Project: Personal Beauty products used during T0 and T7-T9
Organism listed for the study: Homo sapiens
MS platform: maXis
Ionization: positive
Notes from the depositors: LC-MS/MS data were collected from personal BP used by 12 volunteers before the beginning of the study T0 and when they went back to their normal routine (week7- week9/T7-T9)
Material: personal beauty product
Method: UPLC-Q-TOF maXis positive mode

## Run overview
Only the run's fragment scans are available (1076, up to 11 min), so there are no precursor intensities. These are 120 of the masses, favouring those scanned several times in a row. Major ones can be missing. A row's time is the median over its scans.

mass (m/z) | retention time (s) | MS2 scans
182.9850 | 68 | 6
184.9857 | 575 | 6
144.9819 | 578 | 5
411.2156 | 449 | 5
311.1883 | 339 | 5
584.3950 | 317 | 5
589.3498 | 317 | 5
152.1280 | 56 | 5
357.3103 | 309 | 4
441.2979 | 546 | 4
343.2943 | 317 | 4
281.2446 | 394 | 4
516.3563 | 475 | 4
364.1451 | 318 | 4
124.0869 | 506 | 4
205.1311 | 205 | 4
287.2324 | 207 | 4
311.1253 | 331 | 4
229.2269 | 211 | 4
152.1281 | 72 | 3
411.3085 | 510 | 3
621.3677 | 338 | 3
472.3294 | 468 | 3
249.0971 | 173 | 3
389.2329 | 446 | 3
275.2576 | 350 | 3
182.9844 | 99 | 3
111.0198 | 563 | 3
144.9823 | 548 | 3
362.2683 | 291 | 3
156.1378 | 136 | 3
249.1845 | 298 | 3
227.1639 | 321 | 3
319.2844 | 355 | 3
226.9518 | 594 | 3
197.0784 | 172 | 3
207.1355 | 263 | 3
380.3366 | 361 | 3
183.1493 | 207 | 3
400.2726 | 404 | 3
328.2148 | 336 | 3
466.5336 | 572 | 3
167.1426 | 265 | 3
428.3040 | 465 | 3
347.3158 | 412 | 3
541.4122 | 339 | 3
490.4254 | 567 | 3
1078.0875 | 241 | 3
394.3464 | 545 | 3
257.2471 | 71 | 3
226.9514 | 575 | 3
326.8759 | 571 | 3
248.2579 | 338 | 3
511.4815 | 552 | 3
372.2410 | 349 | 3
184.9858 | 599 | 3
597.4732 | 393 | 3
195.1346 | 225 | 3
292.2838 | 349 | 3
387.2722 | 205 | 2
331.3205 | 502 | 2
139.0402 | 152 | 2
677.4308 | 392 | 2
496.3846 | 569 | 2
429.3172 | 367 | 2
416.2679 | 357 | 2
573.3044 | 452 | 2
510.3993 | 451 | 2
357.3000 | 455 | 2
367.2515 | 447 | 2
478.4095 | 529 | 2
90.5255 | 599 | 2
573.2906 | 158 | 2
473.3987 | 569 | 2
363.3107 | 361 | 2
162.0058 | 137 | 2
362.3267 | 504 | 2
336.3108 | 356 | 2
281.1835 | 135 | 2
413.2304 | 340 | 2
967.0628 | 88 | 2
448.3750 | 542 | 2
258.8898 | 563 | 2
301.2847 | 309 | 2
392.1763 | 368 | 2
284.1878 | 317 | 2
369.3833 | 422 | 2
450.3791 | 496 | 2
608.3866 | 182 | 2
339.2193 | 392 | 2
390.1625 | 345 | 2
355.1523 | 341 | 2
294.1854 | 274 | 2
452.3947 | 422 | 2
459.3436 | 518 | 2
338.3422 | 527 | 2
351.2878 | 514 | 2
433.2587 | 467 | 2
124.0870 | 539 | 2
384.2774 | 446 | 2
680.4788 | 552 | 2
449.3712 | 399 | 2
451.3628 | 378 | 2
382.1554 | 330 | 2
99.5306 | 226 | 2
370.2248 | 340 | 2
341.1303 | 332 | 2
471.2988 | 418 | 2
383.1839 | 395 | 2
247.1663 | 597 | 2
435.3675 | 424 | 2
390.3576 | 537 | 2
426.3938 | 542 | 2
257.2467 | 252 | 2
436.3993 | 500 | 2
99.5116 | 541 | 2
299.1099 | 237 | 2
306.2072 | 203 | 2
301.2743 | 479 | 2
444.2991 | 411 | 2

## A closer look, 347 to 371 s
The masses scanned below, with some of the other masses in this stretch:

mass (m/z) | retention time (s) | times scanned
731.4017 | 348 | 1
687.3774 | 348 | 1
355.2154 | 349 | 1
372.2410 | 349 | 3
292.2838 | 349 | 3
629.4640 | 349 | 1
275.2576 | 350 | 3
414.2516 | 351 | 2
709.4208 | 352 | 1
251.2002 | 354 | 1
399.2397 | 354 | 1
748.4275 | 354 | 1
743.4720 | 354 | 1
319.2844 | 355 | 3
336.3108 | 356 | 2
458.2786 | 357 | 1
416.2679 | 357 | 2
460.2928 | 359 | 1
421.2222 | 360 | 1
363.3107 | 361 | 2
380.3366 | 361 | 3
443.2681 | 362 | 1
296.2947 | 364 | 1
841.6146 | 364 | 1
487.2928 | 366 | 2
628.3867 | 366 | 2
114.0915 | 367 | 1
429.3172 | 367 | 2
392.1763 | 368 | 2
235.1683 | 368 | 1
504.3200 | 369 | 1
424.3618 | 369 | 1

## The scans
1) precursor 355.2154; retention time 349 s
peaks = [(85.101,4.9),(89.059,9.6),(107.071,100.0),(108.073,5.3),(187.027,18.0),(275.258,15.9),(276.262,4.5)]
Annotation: [M+H]+ of C16H34O6S; probably 2-(2-dodecoxyethoxy)ethyl hydrogen sulfate, CCCCCCCCCCCCOCCOCCOS(=O)(=O)O or a near isomer. Confidence 0.76. Class: Organic sulfuric acids and derivatives.
Fragment ions: m/z 85.101 C6H13+; m/z 89.059 C4H9O2+; m/z 107.071 C4H11O3+; m/z 187.027 C4H11O6S+; m/z 275.258 C16H35O3+

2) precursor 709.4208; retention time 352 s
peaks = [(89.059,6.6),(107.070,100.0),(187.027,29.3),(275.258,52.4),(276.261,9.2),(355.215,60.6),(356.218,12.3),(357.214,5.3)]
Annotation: Comes out with scan 1, and together they fit one molecule, C16H34O6S, as [M+H]+ there and [2M+H]+ here. That would make the ion C32H69O12S2+.
Fragment ions: m/z 89.059 C4H9O2+; m/z 107.070 C4H11O3+; m/z 187.027 C4H11O6S+; m/z 275.258 C16H35O3+; m/z 357.214 C15H33O9+

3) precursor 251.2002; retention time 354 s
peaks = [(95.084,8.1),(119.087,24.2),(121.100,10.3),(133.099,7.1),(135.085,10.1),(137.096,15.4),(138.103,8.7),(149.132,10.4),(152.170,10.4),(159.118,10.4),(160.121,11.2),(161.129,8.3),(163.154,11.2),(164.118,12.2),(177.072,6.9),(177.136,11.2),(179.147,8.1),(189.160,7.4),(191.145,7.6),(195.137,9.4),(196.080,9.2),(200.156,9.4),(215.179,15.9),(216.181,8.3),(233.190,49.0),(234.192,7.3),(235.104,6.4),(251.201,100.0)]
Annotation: The ion is C16H27O2+.

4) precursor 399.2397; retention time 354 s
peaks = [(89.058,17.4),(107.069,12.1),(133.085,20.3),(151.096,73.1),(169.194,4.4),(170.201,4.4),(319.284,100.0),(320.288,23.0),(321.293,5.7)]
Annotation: Best ion formula, uncertain: C18H39O7S+. Another ion of the same compound would help confirm this. Confidence 0.62.
Fragment ions: m/z 107.069 C4H11O3+; m/z 133.085 C6H13O3+; m/z 151.096 C6H15O4+; m/z 169.194 C12H25+; m/z 319.284 C18H39O4+

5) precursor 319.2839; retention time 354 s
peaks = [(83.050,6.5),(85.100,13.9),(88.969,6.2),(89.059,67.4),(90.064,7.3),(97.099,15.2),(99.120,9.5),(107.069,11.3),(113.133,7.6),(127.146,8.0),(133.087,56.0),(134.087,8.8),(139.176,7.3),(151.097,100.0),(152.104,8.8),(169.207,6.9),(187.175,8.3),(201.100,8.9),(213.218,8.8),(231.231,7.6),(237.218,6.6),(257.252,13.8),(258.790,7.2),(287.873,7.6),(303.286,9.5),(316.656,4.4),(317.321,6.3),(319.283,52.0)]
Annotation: Best ion formula, uncertain: C18H39O4+. Another ion of the same compound would help confirm this. Confidence 0.89.
Fragment ions: m/z 83.050 C5H7O+; m/z 85.100 C6H13+; m/z 107.069 C4H11O3+; m/z 113.133 C8H17+; m/z 151.097 C6H15O4+; m/z 231.231 C14H31O2+; m/z 319.283 C18H39O4+ precursor

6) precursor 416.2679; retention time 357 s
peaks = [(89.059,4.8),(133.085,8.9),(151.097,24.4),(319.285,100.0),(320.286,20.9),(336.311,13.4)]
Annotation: [M+NH4]+ of C18H38O7S; a weak lead is 2-[2-(2-dodecoxyethoxy)ethoxy]ethyl hydrogen sulfate, CCCCCCCCCCCCOCCOCCOCCOS(=O)(=O)O or something close to it. Confidence 0.64.
Fragment ions: m/z 89.059 C4H9O2+; m/z 133.085 C6H13O3+; m/z 151.097 C6H15O4+; m/z 319.285 C18H39O4+

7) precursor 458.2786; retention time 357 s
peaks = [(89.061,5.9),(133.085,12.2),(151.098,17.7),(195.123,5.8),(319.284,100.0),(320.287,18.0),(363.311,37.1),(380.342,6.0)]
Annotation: Ion C20H44NO8S+, likely [M+NH4]+ of C20H40O8S; structure open. This scan alone may not settle the call. Confidence 0.84.
Possible structures for C20H40O8S [M+NH4]+ (probability): 0.15 CCCCCCCCCCCCOCCOCCOCCOS(=O)(=O)OC(C)=O (in silico); 0.85 other
Fragment ions: m/z 89.061 C4H9O2+; m/z 133.085 C6H13O3+; m/z 151.098 C6H15O4+; m/z 195.123 C8H19O5+; m/z 319.284 C18H39O4+; m/z 363.311 C20H43O5+

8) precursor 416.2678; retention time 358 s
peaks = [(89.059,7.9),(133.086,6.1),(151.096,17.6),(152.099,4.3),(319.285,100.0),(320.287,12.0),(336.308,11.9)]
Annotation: [M+NH4]+ of C18H38O7S; a weak lead is 2-[2-(2-dodecoxyethoxy)ethoxy]ethyl hydrogen sulfate, CCCCCCCCCCCCOCCOCCOCCOS(=O)(=O)O or something close to it. Confidence 0.64.
Fragment ions: m/z 89.059 C4H9O2+; m/z 133.086 C6H13O3+; m/z 151.096 C6H15O4+; m/z 319.285 C18H39O4+

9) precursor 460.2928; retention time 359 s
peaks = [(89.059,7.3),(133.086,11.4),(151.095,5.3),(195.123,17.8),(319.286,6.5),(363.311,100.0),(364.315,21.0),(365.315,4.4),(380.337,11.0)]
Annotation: [M+NH4]+ of C20H42O8S; a weak lead is CCCCCCCCCCCCOCCOCCOCCOCCOS(=O)(=O)O or something close to it. Confidence 0.65. Class: Organic sulfuric acids and derivatives.
Fragment ions: m/z 89.059 C4H9O2+; m/z 133.086 C6H13O3+; m/z 151.095 C6H15O4+; m/z 195.123 C8H19O5+; m/z 319.286 C18H39O4+; m/z 363.311 C20H43O5+

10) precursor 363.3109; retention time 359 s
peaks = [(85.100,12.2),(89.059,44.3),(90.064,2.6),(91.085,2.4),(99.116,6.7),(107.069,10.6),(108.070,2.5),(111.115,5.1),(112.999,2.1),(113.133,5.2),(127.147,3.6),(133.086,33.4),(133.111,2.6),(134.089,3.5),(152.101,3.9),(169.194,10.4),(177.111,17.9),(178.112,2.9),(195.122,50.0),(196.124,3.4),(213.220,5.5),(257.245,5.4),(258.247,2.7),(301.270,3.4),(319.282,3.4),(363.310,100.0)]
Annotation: [M+H]+ of C20H42O5; a weak lead is 3,6,9,12-Tetraoxatetracosan-1-ol, CCCCCCCCCCCCOCCOCCOCCOCCO or something close to it. Confidence 0.57. Class: Organooxygen compounds.
Possible structures for C20H42O5 [M+H]+ (probability): 0.41 3,6,9,12-Tetraoxatetracosan-1-ol, CCCCCCCCCCCCOCCOCCOCCOCCO; 0.59 other
Fragment ions: m/z 85.100 C6H13+; m/z 99.116 C7H15+; m/z 107.069 C4H11O3+; m/z 111.115 C8H15+; m/z 113.133 C8H17+; m/z 127.147 C9H19+; m/z 169.194 C12H25+; m/z 195.122 C8H19O5+; m/z 213.220 C14H29O+; m/z 257.245 C16H33O2+; m/z 319.282 C18H39O4+; m/z 363.310 C20H43O5+ precursor

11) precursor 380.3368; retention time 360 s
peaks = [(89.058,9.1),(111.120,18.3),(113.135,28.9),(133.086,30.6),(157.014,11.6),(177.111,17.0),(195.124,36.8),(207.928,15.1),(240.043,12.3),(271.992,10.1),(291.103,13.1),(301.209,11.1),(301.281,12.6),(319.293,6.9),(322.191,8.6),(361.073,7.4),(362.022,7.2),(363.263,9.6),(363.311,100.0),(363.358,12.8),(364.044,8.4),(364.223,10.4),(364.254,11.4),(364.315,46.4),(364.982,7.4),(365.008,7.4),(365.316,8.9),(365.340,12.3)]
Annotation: Elutes with scan 10, and the two masses fit one molecule, C20H42O5, as [M+H]+ there and [M+NH4]+ here. [M+NH4]+ of C20H42O5; probably 3,6,9,12-Tetraoxatetracosan-1-ol, CCCCCCCCCCCCOCCOCCOCCOCCO or a near isomer.

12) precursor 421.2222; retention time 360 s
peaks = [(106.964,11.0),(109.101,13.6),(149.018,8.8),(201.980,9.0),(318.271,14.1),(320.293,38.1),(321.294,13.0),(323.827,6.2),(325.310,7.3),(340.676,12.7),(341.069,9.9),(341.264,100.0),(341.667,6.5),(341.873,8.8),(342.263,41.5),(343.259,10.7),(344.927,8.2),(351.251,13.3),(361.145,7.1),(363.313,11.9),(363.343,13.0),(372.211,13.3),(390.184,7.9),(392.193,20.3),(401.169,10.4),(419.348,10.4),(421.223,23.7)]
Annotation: Appears at about the same time as scan 6, and together they fit one molecule, C18H38O7S, as [M+NH4]+ there and [M+Na]+ here. That would make the ion C18H38NaO7S+.

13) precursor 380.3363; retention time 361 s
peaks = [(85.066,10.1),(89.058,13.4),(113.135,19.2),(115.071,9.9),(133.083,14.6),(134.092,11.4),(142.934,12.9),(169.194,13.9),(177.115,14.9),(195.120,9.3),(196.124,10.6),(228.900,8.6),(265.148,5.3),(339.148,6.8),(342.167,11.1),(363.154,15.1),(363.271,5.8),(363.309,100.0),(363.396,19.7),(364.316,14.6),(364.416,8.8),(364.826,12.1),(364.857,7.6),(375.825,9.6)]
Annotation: Elutes with scan 10, and the two masses fit one molecule, C20H42O5, as [M+H]+ there and [M+NH4]+ here. So this ion is probably C20H46NO5+.

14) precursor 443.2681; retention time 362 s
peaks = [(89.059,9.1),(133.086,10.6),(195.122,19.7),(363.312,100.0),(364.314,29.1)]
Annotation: Elutes with scan 9, and together they fit one molecule, C20H42O8S, as [M+NH4]+ there and [M+H]+ here. [M+H]+ of C20H42O8S; probably CCCCCCCCCCCCOCCOCCOCCOCCOS(=O)(=O)O or a near isomer. Confidence 0.75. Class: Organic sulfuric acids and derivatives.
Fragment ions: m/z 89.059 C4H9O2+; m/z 133.086 C6H13O3+; m/z 195.122 C8H19O5+; m/z 363.312 C20H43O5+

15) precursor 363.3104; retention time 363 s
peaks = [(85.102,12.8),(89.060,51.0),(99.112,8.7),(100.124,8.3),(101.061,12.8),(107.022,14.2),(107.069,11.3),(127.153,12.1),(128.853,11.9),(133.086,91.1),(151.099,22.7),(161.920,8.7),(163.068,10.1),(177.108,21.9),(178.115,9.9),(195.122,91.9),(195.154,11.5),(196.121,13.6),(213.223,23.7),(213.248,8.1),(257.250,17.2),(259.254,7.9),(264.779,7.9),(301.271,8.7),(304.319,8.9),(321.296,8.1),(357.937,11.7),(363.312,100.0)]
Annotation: Comes out with scan 11, and together they fit one molecule, C20H42O5, as [M+NH4]+ there and [M+H]+ here. [M+H]+ of C20H42O5; a weak lead is 3,6,9,12-Tetraoxatetracosan-1-ol, CCCCCCCCCCCCOCCOCCOCCOCCO or something close to it. Confidence 0.55. Class: Organooxygen compounds.
Possible structures for C20H42O5 [M+H]+ (probability): 0.39 3,6,9,12-Tetraoxatetracosan-1-ol, CCCCCCCCCCCCOCCOCCOCCOCCO; 0.61 other
Fragment ions: m/z 85.102 C6H13+; m/z 101.061 C5H9O2+; m/z 107.069 C4H11O3+; m/z 195.122 C8H19O5+; m/z 213.223 C14H29O+; m/z 301.271 C18H37O3+; m/z 363.312 C20H43O5+ precursor

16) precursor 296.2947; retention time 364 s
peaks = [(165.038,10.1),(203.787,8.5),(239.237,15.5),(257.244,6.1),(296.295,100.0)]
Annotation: Best ion formula, uncertain: C19H38NO+.

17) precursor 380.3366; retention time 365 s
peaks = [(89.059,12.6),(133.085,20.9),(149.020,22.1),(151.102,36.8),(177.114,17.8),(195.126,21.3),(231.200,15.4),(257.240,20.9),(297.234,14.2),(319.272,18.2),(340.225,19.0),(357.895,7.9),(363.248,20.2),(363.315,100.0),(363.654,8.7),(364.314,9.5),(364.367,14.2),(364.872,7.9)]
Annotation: Appears at about the same time as scan 10, and together they fit one molecule, C20H42O5, as [M+H]+ there and [M+NH4]+ here. The ion is then C20H46NO5+.

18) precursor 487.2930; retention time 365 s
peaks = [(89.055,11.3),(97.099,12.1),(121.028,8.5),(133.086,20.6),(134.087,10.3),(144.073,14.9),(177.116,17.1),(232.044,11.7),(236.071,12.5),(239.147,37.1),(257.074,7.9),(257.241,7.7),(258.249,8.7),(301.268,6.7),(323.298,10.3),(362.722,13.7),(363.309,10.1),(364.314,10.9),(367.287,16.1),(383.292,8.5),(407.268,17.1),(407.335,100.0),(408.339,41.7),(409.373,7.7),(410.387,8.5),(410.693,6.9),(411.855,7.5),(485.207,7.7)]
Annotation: The ion is C22H47O9S+. This scan alone may not settle the call.

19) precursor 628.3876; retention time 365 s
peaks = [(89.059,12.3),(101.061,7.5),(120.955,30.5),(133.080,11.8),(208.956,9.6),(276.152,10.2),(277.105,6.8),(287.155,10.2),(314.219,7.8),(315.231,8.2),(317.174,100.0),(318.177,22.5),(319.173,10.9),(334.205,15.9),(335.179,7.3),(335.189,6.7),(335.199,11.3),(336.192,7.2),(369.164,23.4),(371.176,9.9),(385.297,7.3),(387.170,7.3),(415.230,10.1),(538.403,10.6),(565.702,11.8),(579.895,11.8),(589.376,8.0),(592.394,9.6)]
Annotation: Low-mass fragments fit 101.061 C5H9O2+, 89.059 C4H9O2+.

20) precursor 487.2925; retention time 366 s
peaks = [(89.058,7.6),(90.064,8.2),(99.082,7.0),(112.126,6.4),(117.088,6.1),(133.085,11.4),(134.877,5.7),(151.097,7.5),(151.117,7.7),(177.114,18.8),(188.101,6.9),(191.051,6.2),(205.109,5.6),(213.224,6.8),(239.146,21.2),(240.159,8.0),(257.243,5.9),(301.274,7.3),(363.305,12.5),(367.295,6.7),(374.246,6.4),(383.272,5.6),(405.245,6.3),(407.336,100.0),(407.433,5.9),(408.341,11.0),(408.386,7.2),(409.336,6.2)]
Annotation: [M+H]+ of C22H46O9S; probably C12-alkyl-5-ethoxy-sulfate, CCCCCCCCCCCCOCCOCCOCCOCCOCCOS(=O)(=O)O or a near isomer. Confidence 0.70. Class: Organic sulfuric acids and derivatives. This scan alone may not settle the call.
Fragment ions: m/z 89.058 C4H9O2+; m/z 133.085 C6H13O3+; m/z 151.097 C6H15O4+; m/z 191.051 C11H11OS+; m/z 205.109 C9H17O5+; m/z 239.146 C14H23OS+; m/z 301.274 C18H37O3+; m/z 405.245 C20H37O8+; m/z 407.336 C22H47O6+

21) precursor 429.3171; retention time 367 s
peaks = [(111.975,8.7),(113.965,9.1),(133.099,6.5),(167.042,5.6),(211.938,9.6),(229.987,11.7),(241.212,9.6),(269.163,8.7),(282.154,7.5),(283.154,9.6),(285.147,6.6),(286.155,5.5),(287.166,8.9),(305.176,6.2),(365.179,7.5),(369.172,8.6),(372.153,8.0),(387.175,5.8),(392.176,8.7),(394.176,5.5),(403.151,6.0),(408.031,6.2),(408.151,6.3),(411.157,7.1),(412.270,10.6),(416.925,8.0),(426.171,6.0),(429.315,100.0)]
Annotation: Best ion formula, uncertain: C22H46NaO6+. Another ion of the same compound would help confirm this.

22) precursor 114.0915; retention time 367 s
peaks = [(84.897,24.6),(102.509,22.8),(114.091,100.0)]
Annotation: The ion is C6H12NO+. This scan alone may not settle the call.

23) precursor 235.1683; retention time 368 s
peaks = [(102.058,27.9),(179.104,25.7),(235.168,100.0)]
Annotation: Best ion formula, uncertain: C15H23O2+. This scan alone may not settle the call.

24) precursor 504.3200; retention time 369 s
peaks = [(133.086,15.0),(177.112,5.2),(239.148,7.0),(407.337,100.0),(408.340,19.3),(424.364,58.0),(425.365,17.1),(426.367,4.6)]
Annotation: Elutes with scan 20, and together they fit one molecule, C22H46O9S, as [M+H]+ there and [M+NH4]+ here. [M+NH4]+ of C22H46O9S; a weak lead is C12-alkyl-5-ethoxy-sulfate, CCCCCCCCCCCCOCCOCCOCCOCCOCCOS(=O)(=O)O or something close to it. Confidence 0.62.
Fragment ions: m/z 133.086 C6H13O3+; m/z 177.112 C8H17O4+; m/z 407.337 C22H47O6+

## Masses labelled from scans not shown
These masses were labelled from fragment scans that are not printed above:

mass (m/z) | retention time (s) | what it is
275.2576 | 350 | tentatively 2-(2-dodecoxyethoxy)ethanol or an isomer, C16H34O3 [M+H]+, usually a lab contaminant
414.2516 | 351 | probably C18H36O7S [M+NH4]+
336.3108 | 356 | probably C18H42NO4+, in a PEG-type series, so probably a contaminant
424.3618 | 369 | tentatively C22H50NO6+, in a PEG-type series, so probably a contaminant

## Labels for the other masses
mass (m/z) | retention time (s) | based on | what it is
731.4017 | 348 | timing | probably [2M+Na]+ of the molecule that gives 355.2154 (likely 2-(2-dodecoxyethoxy)ethyl hydrogen sulfate or an isomer), usually a lab contaminant
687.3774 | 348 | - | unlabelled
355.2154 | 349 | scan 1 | likely 2-(2-dodecoxyethoxy)ethyl hydrogen sulfate or an isomer, C16H34O6S [M+H]+, usually a lab contaminant
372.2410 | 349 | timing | probably [M+NH4]+ of the molecule that gives 355.2154 (likely 2-(2-dodecoxyethoxy)ethyl hydrogen sulfate or an isomer), usually a lab contaminant
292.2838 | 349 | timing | probably [M+NH4]+ of the molecule that gives 275.2576 (tentatively 2-(2-dodecoxyethoxy)ethanol or an isomer), usually a lab contaminant
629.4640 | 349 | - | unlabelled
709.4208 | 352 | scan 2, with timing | probably [2M+H]+ of the molecule that gives 355.2154 (likely 2-(2-dodecoxyethoxy)ethyl hydrogen sulfate or an isomer), usually a lab contaminant
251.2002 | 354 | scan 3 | probably C16H27O2+
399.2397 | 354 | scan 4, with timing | probably [M+H]+ of the molecule that gives 416.2679 (C18H38O7S), usually a lab contaminant
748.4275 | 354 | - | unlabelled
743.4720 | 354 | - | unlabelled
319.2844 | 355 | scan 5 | tentatively C18H39O4+
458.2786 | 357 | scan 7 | probably C20H40O8S [M+NH4]+
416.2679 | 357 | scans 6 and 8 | tentatively 2-[2-(2-dodecoxyethoxy)ethoxy]ethyl hydrogen sulfate or an isomer, C18H38O7S [M+NH4]+, usually a lab contaminant
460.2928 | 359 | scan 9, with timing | probably [M+NH4]+ of the molecule that gives 443.2681 (likely CCCCCCCCCCCCOCCOCCOCCOCCOS(=O)(=O)O or an isomer), usually a lab contaminant
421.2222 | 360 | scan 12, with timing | probably [M+Na]+ of the molecule that gives 416.2679 (C18H38O7S), usually a lab contaminant
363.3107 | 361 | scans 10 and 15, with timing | probably [M+H]+ of the molecule that gives 380.3366 (likely 3,6,9,12-Tetraoxatetracosan-1-ol or an isomer), usually a lab contaminant
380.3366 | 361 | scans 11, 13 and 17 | likely 3,6,9,12-Tetraoxatetracosan-1-ol or an isomer, C20H42O5 [M+NH4]+, usually a lab contaminant
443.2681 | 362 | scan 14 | likely CCCCCCCCCCCCOCCOCCOCCOCCOS(=O)(=O)O or an isomer, C20H42O8S [M+H]+, usually a lab contaminant
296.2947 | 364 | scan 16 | tentatively C19H38NO+
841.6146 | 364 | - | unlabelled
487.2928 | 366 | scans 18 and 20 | likely C12-alkyl-5-ethoxy-sulfate or an isomer, C22H46O9S [M+H]+, usually a lab contaminant
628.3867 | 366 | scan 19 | unlabelled
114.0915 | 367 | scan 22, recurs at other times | probably C6H12NO+ (perhaps background, or a peak's tail)
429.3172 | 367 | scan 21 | tentatively C22H46NaO6+
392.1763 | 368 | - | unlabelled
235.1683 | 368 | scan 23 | tentatively C15H23O2+
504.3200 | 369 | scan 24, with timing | probably [M+NH4]+ of the molecule that gives 487.2928 (likely C12-alkyl-5-ethoxy-sulfate or an isomer), usually a lab contaminant

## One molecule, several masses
- At 349 s, 4 masses probably come from one molecule, likely 2-(2-dodecoxyethoxy)ethyl hydrogen sulfate or an isomer (C16H34O6S), usually a lab contaminant: 355.2154 [M+H]+, 372.2410 [M+NH4]+, 709.4208 [2M+H]+ and 731.4017 [2M+Na]+.
- At 350 s, 2 masses probably come from one molecule, tentatively 2-(2-dodecoxyethoxy)ethanol or an isomer (C16H34O3), usually a lab contaminant: 275.2576 [M+H]+ and 292.2838 [M+NH4]+.
- At 357 s, 3 masses probably come from one molecule, tentatively 2-[2-(2-dodecoxyethoxy)ethoxy]ethyl hydrogen sulfate or an isomer (C18H38O7S), usually a lab contaminant: 416.2679 [M+NH4]+, 399.2397 [M+H]+ and 421.2222 [M+Na]+.
- At 361 s, 2 masses probably come from one molecule, likely 3,6,9,12-Tetraoxatetracosan-1-ol or an isomer (C20H42O5), usually a lab contaminant: 380.3366 [M+NH4]+ and 363.3107 [M+H]+.
- At 362 s, 2 masses probably come from one molecule, likely CCCCCCCCCCCCOCCOCCOCCOCCOS(=O)(=O)O or an isomer (C20H42O8S), usually a lab contaminant: 443.2681 [M+H]+ and 460.2928 [M+NH4]+.
- At 366 s, 2 masses probably come from one molecule, likely C12-alkyl-5-ethoxy-sulfate or an isomer (C22H46O9S), usually a lab contaminant: 487.2928 [M+H]+ and 504.3200 [M+NH4]+.